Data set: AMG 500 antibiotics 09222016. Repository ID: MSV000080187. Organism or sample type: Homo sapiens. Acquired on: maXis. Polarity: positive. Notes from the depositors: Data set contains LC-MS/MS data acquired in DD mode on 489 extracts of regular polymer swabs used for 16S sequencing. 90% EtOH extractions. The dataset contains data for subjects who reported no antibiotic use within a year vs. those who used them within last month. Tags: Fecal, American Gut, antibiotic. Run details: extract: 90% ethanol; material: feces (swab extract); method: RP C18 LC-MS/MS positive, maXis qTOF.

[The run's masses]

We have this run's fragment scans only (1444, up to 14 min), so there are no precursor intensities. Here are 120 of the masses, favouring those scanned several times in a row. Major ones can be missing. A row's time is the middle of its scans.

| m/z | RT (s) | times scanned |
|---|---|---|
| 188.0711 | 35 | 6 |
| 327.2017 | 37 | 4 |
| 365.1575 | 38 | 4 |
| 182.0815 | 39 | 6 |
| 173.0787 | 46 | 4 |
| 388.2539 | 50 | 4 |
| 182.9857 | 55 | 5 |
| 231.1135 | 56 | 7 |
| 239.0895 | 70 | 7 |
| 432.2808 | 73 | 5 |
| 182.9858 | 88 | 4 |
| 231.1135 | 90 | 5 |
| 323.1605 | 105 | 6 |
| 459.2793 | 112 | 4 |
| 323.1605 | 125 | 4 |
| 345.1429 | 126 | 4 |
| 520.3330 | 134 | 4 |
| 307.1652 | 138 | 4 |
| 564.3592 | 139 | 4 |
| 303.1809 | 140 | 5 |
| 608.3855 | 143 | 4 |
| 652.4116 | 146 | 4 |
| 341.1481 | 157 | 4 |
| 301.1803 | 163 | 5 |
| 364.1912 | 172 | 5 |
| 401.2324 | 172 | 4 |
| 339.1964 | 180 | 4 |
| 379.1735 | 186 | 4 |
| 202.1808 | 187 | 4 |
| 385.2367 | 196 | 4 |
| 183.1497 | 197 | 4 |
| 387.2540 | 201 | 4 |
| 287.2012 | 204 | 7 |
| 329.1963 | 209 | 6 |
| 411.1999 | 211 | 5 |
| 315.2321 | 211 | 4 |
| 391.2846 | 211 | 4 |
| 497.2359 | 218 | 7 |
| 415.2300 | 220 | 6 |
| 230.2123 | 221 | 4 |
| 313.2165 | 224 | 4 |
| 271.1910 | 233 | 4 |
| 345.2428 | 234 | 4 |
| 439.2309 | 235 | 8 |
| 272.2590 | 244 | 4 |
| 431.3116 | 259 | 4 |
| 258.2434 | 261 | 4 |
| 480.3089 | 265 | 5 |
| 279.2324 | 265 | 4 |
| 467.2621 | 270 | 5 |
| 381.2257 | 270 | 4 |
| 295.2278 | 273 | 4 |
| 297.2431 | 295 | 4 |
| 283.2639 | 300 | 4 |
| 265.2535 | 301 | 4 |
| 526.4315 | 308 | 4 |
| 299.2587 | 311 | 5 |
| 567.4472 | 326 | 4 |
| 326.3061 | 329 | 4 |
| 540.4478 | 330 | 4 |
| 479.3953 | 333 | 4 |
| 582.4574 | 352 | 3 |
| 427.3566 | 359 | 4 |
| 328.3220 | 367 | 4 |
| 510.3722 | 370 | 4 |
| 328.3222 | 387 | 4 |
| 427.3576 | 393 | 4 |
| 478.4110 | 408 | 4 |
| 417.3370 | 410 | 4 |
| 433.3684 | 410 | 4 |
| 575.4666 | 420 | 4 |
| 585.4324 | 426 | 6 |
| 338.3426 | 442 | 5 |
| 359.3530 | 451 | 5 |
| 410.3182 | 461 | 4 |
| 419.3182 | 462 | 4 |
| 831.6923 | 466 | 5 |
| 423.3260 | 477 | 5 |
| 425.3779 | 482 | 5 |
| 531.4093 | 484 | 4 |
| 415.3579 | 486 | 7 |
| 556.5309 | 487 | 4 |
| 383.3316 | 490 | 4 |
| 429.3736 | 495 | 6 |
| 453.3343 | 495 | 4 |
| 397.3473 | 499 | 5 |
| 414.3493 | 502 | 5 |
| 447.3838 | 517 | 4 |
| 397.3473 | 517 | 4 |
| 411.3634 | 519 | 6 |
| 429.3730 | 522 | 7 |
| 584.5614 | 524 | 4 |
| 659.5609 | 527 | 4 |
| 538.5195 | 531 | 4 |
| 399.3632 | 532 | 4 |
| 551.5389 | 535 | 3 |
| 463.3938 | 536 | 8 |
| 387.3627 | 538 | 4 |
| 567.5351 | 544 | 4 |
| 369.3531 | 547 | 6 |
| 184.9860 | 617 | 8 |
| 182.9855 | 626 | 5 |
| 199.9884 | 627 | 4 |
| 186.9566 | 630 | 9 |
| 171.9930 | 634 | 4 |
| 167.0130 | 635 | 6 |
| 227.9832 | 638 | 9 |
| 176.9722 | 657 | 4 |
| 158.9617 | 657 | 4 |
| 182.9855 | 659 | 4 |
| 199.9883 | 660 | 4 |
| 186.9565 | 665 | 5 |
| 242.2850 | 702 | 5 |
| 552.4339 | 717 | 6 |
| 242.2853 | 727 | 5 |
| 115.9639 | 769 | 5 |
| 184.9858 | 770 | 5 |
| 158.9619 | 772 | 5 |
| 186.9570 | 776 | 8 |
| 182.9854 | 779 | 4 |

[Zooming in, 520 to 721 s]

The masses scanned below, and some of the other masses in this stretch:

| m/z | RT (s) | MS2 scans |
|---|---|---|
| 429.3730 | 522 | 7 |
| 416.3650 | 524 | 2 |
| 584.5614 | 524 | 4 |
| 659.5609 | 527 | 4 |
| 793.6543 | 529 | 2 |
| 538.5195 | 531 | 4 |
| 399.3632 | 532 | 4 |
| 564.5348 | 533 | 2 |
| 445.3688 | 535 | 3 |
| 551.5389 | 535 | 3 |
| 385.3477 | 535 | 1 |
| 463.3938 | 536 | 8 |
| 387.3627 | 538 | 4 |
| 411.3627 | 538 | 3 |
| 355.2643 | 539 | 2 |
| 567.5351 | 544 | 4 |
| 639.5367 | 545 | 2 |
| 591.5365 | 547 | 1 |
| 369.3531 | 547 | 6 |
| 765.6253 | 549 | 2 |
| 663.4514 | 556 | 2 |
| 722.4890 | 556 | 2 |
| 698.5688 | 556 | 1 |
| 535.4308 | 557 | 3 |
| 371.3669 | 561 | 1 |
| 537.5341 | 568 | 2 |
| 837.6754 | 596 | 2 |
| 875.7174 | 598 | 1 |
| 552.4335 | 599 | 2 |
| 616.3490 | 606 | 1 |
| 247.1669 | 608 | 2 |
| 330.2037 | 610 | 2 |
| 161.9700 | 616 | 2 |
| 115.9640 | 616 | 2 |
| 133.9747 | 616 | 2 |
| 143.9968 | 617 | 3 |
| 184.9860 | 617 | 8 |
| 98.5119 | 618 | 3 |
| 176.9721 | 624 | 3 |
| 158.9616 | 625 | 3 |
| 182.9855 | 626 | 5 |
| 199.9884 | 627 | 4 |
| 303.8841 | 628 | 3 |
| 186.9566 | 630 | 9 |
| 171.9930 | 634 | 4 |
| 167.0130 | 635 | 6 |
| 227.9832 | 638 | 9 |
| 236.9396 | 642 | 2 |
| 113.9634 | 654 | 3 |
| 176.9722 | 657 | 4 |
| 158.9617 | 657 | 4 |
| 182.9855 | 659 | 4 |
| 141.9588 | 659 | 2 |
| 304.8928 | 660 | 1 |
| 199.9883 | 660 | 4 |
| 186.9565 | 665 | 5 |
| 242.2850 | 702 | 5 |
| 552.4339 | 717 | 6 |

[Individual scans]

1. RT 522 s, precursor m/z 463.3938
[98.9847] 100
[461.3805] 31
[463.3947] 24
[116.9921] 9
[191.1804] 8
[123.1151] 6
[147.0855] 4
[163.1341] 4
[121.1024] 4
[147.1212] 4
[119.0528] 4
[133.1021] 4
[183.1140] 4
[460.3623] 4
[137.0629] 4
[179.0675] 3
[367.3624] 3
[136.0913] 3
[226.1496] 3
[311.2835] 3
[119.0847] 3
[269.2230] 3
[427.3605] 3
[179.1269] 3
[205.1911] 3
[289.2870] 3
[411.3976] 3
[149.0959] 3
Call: Ion formula probably C26H56O4P+. A better scan would help confirm this.
Peak assignments: 463.3947: C26H56O4P+ precursor | 191.1804: C14H23+ | 98.9847: H4O4P+

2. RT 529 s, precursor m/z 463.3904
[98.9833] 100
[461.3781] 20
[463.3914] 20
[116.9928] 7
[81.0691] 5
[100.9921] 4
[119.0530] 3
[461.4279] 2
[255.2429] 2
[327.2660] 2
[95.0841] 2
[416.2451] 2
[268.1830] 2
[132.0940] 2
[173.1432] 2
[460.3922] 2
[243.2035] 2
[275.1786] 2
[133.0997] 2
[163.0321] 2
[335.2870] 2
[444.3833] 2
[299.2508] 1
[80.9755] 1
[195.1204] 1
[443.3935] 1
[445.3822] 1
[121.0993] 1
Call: Ion formula probably C26H56O4P+. A better scan would help confirm this.
Peak assignments: 463.3914: C26H56O4P+ precursor | 98.9833: H4O4P+ | 81.0691: C6H9+

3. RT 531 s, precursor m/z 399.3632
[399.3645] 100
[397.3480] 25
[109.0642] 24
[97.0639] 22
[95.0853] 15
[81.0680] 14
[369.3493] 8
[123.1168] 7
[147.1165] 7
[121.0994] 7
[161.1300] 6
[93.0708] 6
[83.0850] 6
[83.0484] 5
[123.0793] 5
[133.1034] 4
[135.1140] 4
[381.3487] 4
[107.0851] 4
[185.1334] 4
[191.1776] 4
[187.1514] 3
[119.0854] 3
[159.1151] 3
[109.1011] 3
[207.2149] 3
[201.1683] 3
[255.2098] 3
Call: The ion is C28H47O+. Likely class: Steroids and steroid derivatives.
Peak assignments: 399.3645: C28H47O+ precursor | 369.3493: C27H45+ (loss of CH2O) | 255.2098: C19H27+ | 185.1334: C14H17+ | 147.1165: C11H15+ | 123.1168: C9H15+ | 119.0854: C9H11+ | 109.1011: C8H13+ | 109.0642: C7H9O+ | 107.0851: C8H11+ | 97.0639: C6H9O+ | 95.0853: C7H11+ | 83.0850: C6H11+ | 83.0484: C5H7O+

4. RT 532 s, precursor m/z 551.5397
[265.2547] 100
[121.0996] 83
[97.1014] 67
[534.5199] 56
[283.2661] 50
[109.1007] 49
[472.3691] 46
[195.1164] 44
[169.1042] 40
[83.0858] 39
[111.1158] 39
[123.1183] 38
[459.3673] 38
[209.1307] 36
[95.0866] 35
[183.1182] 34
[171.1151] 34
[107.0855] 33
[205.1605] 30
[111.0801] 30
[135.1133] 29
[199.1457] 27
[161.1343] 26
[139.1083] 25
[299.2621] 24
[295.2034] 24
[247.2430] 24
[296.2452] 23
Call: Low-mass fragments fit 111.1158 C8H15+, 109.1007 C8H13+, 107.0855 C8H11+, 97.1014 C7H13+, 83.0858 C6H11+.

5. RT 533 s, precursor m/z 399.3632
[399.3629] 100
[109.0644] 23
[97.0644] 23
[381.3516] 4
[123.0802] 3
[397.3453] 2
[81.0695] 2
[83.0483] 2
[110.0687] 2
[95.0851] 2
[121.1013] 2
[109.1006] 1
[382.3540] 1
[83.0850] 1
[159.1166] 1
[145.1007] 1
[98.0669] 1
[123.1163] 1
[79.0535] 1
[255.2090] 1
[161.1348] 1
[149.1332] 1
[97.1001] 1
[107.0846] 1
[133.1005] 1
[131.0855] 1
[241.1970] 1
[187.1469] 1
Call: Tentatively campest-4-en-3-one, CC(C)C(C)CCC(C)C1CCC2C3CCC4=CC(=O)CCC4(C)C3CCC12C (C28H46O, [M+H]+). Likely class: Steroids and steroid derivatives.
Peak assignments: 399.3629: C28H47O+ precursor | 381.3516: C28H45+ (loss of H2O) | 255.2090: C19H27+ | 159.1166: C12H15+ | 149.1332: C11H17+ | 145.1007: C11H13+ | 123.1163: C9H15+ | 123.0802: C8H11O+ | 121.1013: C9H13+ | 109.1006: C8H13+ | 109.0644: C7H9O+ | 107.0846: C8H11+ | 97.1001: C7H13+ | 97.0644: C6H9O+ | 95.0851: C7H11+ | 83.0850: C6H11+ | 83.0483: C5H7O+ | 81.0695: C6H9+ | 79.0535: C6H7+
Chance of each structure for C28H46O [M+H]+: campest-4-en-3-one, CC(C)C(C)CCC(C)C1CCC2C3CCC4=CC(=O)CCC4(C)C3CCC12C 69% | CCC(C)CCCC(C)C1CCC2C3CCC4=CC(=O)CCC4(C)C3CCC12C 3% | not listed 28%

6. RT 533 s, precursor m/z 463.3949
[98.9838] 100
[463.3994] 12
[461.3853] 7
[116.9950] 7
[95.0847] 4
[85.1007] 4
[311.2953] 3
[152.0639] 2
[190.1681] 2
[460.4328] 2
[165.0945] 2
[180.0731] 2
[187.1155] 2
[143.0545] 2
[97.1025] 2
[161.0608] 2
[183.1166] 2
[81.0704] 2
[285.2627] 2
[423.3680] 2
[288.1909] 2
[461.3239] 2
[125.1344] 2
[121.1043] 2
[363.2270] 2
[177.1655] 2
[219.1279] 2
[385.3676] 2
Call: Ion formula probably C26H56O4P+.
Peak assignments: 98.9838: H4O4P+ | 95.0847: C7H11+

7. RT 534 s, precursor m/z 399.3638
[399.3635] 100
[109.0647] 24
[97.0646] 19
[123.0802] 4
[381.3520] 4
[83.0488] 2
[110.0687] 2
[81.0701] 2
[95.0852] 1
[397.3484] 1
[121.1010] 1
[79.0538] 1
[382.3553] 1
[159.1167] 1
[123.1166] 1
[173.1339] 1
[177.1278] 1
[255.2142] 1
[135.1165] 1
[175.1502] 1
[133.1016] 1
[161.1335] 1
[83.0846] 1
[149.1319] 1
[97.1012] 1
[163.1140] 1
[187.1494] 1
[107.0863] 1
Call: Tentatively campest-4-en-3-one, CC(C)C(C)CCC(C)C1CCC2C3CCC4=CC(=O)CCC4(C)C3CCC12C (C28H46O, [M+H]+).
Peak assignments: 399.3635: C28H47O+ precursor | 381.3520: C28H45+ (loss of H2O) | 159.1167: C12H15+ | 123.1166: C9H15+ | 123.0802: C8H11O+ | 121.1010: C9H13+ | 109.0647: C7H9O+ | 97.0646: C6H9O+ | 95.0852: C7H11+ | 83.0488: C5H7O+ | 81.0701: C6H9+ | 79.0538: C6H7+
Chance of each structure for C28H46O [M+H]+: campest-4-en-3-one, CC(C)C(C)CCC(C)C1CCC2C3CCC4=CC(=O)CCC4(C)C3CCC12C 69% | CCC(C)CCCC(C)C1CCC2C3CCC4=CC(=O)CCC4(C)C3CCC12C 3% | not listed 28%

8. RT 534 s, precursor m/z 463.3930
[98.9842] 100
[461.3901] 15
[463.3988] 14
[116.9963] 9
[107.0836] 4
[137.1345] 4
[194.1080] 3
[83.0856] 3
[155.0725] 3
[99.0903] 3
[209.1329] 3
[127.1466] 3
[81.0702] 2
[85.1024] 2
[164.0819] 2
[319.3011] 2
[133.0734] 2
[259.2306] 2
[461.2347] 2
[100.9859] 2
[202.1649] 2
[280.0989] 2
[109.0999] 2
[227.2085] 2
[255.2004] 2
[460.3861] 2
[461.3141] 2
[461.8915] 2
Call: Ion formula probably C26H56O4P+. A better scan would help confirm this.
Peak assignments: 98.9842: H4O4P+

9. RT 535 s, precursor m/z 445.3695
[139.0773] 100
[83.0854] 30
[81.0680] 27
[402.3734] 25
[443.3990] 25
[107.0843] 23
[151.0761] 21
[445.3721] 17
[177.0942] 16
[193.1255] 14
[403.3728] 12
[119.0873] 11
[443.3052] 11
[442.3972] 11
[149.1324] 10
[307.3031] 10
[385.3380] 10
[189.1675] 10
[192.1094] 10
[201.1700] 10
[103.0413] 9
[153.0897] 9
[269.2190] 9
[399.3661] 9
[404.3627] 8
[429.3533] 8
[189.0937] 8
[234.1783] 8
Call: Ion formula probably C29H49O3+. A better scan would help confirm this. Much of the strong signal is not assigned to this ion.

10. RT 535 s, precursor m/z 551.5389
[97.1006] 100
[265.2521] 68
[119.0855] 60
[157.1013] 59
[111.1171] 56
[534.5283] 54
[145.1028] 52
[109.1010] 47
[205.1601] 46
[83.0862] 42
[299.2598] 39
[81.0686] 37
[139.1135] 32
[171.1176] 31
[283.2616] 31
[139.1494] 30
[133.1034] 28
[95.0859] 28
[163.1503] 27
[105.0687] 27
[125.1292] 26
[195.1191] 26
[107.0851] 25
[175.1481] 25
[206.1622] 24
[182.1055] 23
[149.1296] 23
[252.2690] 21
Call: Tentative formulas, best first: C36H71O3+, score 0.59. If right, neutral C36H70O3, [M+H]+. If C36H71O3+: fragments: 283.2616 C18H35O2+, 265.2521 C18H33O+, 175.1481 C13H19+, 119.0855 C9H11+, 111.1171 C8H15+, 109.1010 C8H13+, 107.0851 C8H11+, 97.1006 C7H13+, 95.0859 C7H11+, 83.0862 C6H11+.

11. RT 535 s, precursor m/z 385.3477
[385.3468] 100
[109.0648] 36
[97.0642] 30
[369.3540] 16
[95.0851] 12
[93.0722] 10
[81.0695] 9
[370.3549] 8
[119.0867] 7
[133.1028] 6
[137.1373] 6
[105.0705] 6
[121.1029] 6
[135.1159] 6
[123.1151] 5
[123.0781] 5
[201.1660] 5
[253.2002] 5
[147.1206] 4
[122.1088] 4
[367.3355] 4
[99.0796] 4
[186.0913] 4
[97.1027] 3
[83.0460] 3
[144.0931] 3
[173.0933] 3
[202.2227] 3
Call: The ion is C27H45O+. Likely class: Steroids and steroid derivatives.
Peak assignments: 385.3468: C27H45O+ precursor | 367.3355: C27H43+ (loss of H2O) | 135.1159: C10H15+ | 109.0648: C7H9O+ | 105.0705: C8H9+ | 99.0796: C6H11O+ | 97.0642: C6H9O+ | 95.0851: C7H11+ | 81.0695: C6H9+

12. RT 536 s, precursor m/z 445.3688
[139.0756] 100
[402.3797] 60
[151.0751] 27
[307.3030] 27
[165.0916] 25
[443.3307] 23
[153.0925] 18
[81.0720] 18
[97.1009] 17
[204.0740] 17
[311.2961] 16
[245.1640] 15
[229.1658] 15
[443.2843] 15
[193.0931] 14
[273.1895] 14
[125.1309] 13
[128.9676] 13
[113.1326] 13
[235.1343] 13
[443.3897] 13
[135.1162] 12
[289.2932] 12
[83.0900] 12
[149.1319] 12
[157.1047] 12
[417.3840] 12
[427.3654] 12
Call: Ion formula probably C29H49O3+. Much of the strong signal is not assigned to this ion.

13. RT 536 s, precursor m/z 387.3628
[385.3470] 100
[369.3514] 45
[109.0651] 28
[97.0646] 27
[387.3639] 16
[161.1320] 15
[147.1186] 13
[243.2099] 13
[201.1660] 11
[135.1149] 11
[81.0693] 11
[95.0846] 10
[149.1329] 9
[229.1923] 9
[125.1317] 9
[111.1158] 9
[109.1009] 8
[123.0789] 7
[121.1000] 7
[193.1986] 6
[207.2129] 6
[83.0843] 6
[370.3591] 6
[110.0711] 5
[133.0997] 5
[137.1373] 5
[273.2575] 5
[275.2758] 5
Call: The ion is C27H47O+. Likely class: Steroids and steroid derivatives.
Peak assignments: 387.3639: C27H47O+ precursor | 369.3514: C27H45+ (loss of H2O) | 273.2575: C20H33+ | 243.2099: C18H27+ | 161.1320: C12H17+ | 149.1329: C11H17+ | 125.1317: C9H17+ | 111.1158: C8H15+ | 109.1009: C8H13+ | 109.0651: C7H9O+ | 97.0646: C6H9O+ | 95.0846: C7H11+ | 81.0693: C6H9+

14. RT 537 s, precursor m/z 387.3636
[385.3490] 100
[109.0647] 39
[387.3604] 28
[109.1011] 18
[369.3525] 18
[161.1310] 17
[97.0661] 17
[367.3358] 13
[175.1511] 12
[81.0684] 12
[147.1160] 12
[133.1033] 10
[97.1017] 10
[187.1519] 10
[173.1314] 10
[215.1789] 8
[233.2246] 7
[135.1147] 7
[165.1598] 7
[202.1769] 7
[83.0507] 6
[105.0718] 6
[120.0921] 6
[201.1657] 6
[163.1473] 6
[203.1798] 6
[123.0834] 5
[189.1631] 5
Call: The ion is C27H47O+.

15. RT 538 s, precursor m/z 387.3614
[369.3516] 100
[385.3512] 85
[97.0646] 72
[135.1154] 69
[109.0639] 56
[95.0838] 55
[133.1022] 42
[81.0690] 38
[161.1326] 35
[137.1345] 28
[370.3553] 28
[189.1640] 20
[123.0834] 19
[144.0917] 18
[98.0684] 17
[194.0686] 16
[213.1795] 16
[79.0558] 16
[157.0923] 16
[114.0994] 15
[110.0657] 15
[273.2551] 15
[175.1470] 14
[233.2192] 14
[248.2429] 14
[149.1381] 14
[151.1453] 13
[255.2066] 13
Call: The ion is C27H47O+.

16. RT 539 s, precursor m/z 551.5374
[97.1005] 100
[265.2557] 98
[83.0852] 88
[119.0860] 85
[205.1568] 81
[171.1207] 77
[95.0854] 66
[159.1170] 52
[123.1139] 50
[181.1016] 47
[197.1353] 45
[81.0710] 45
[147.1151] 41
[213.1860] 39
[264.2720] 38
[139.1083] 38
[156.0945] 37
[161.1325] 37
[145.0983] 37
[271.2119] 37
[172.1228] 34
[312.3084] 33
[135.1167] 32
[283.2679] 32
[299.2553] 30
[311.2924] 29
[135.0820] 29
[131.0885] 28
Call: Low-mass fragments fit 161.1325 C12H17+, 159.1170 C12H15+, 135.1167 C10H15+, 119.0860 C9H11+, 97.1005 C7H13+, 95.0854 C7H11+, 83.0852 C6H11+.

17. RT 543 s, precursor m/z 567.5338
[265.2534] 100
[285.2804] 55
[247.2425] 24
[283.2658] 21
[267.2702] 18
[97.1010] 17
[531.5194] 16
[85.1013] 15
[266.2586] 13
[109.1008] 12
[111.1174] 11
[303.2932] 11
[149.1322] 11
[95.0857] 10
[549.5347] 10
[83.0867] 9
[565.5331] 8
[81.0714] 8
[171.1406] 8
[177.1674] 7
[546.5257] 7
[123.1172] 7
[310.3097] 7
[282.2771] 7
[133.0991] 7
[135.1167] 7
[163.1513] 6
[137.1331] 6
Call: The ion is C36H71O4+. Likely class: Fatty Acyls. A better scan would help confirm this.
Peak assignments: 265.2534: C18H33O+ | 247.2425: C18H31+ | 149.1322: C11H17+ | 137.1331: C10H17+ | 135.1167: C10H15+ | 123.1172: C9H15+ | 111.1174: C8H15+ | 109.1008: C8H13+ | 97.1010: C7H13+ | 95.0857: C7H11+ | 85.1013: C6H13+

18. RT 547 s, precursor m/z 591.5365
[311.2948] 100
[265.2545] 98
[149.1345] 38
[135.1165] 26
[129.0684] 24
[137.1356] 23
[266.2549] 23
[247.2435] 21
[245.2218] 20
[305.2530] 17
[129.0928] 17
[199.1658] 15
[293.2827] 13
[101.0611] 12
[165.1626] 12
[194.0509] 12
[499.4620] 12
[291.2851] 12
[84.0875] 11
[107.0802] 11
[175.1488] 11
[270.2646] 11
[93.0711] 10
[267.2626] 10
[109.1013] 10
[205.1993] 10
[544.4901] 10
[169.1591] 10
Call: The ion is C38H71O4+.

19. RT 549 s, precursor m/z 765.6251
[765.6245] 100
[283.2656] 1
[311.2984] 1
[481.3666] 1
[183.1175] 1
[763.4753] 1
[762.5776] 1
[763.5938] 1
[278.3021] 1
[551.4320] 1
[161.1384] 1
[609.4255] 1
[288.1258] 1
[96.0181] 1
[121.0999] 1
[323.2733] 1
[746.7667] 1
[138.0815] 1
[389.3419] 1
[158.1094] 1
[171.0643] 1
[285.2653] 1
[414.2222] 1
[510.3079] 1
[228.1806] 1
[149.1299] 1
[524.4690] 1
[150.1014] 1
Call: Ion formula probably C44H86NaO8+. Another ion of the same compound would help confirm this.

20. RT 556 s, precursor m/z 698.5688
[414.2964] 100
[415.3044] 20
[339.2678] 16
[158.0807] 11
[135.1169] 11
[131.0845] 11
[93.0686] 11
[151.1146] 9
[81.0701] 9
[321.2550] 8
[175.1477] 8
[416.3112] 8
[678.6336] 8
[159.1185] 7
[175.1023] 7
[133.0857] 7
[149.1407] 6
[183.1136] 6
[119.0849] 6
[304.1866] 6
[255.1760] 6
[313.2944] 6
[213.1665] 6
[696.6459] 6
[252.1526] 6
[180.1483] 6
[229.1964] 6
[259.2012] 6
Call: Ion formula probably C44H76NO5+. A better scan would help confirm this.

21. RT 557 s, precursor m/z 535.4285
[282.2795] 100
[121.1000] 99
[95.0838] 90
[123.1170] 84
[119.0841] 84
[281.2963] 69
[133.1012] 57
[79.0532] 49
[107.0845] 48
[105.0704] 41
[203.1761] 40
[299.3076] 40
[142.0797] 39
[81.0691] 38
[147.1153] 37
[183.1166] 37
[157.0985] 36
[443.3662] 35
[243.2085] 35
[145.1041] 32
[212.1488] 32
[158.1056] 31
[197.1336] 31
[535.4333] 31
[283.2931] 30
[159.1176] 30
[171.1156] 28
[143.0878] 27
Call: Ion formula probably C40H55+. A better scan would help confirm this.

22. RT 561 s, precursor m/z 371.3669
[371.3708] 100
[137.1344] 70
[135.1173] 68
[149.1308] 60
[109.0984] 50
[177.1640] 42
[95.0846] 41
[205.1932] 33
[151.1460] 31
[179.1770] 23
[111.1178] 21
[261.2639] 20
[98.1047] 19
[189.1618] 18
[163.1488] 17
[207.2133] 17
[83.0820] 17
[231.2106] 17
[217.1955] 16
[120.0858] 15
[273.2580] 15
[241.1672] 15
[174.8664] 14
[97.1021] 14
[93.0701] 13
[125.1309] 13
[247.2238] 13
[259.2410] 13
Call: Low-mass fragments fit 163.1488 C12H19+, 135.1173 C10H15+, 95.0846 C7H11+, 93.0701 C7H9+.

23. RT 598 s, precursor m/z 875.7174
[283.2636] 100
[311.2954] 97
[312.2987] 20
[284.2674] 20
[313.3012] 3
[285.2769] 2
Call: Tentatively CCCCCCCCCCCCCCCCCC(=O)OCCOCCOCCOCCOCCOCCOCCOCCOC(=O)CCCCCCCCCCCCCCC or a related isomer (C50H98O11, [M+H]+).
Peak assignments: 311.2954: C20H39O2+ | 283.2636: C18H35O2+
Chance of each structure for C50H98O11 [M+H]+: CCCCCCCCCCCCCCCCCC(=O)OCCOCCOCCOCCOCCOCCOCCOCCOC(=O)CCCCCCCCCCCCCCC 40% | not listed 60%

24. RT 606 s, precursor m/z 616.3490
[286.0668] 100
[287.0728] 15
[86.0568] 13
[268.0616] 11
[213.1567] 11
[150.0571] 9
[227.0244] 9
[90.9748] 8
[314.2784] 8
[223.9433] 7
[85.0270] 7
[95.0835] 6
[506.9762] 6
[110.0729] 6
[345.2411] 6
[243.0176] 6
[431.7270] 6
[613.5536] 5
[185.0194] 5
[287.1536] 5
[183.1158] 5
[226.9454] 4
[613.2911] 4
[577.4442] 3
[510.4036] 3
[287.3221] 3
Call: Ion formula probably C27H55NO12P+. A better scan would help confirm this.
Peak assignments: 286.0668: C8H17NO8P+ | 268.0616: C15H10NO4+ | 183.1158: C14H15+

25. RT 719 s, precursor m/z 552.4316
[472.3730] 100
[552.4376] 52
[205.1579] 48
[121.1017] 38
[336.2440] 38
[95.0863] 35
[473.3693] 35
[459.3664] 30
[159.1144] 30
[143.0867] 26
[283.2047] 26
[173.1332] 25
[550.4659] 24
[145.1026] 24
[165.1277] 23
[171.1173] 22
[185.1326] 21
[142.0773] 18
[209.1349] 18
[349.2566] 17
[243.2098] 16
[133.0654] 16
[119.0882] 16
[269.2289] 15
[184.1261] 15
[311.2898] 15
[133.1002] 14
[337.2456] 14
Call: Low-mass fragments fit 173.1332 C13H17+, 171.1173 C13H15+, 165.1277 C11H17O+, 133.1002 C10H13+, 121.1017 C9H13+, 95.0863 C7H11+.

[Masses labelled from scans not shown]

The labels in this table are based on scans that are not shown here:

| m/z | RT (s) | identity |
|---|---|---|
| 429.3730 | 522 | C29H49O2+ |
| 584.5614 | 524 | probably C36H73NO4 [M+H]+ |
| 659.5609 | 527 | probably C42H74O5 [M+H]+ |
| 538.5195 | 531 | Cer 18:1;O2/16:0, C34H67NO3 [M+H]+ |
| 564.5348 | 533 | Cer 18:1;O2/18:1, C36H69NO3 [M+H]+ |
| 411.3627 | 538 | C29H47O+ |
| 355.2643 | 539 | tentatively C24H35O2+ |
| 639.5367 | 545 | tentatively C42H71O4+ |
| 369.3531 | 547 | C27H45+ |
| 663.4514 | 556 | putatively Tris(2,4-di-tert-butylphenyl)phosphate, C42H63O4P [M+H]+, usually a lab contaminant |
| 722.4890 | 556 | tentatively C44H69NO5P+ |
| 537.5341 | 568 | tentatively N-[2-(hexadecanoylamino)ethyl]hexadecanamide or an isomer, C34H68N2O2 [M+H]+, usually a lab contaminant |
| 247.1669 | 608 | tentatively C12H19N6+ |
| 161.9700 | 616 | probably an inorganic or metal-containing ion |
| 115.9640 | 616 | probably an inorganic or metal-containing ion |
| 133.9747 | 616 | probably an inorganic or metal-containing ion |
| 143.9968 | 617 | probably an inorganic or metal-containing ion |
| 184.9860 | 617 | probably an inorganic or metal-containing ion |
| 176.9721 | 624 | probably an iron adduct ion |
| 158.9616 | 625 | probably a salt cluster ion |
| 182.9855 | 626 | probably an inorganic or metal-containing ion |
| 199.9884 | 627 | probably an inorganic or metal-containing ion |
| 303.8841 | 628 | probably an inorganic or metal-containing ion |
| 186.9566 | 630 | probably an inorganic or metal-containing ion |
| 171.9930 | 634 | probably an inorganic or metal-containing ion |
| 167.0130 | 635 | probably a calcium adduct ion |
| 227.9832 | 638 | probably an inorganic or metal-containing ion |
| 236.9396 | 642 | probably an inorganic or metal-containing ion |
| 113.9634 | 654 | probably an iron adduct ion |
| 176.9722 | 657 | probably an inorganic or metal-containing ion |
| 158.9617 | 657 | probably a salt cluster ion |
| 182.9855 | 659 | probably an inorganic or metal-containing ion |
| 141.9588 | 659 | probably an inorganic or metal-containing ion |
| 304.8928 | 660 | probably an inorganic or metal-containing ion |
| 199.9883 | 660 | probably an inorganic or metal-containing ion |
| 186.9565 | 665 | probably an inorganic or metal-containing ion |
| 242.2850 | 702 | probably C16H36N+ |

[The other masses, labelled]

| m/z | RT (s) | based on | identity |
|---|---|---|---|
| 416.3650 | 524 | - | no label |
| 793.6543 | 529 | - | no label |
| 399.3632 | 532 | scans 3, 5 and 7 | tentatively campest-4-en-3-one, C28H46O [M+H]+ |
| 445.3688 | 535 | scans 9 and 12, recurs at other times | tentatively C29H49O3+ (the spectrum may be mixed) (perhaps background, or a peak's tail) |
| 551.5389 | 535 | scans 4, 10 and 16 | no label |
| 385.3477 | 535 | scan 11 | C27H45O+ |
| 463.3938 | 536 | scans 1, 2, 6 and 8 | tentatively C26H56O4P+ |
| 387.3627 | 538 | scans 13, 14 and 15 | C27H47O+ |
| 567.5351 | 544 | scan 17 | probably C36H71O4+ |
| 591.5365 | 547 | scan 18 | probably C38H71O4+ |
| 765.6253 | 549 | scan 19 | tentatively C44H86NaO8+ |
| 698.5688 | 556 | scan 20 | tentatively C44H76NO5+ |
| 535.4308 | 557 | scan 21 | tentatively C40H55+ |
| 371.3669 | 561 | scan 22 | no label |
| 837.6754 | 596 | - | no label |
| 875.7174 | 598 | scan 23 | tentatively CCCCCCCCCCCCCCCCCC(=O)OCCOCCOCCOCCOCCOCCOCCOCCOC(=O)CCCCCCCCCCCCCCC or an isomer, C50H98O11 [M+H]+, usually a lab contaminant |
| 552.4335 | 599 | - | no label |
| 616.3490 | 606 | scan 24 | tentatively C27H55NO12P+ |
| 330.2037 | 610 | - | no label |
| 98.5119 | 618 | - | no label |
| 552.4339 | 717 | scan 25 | no label |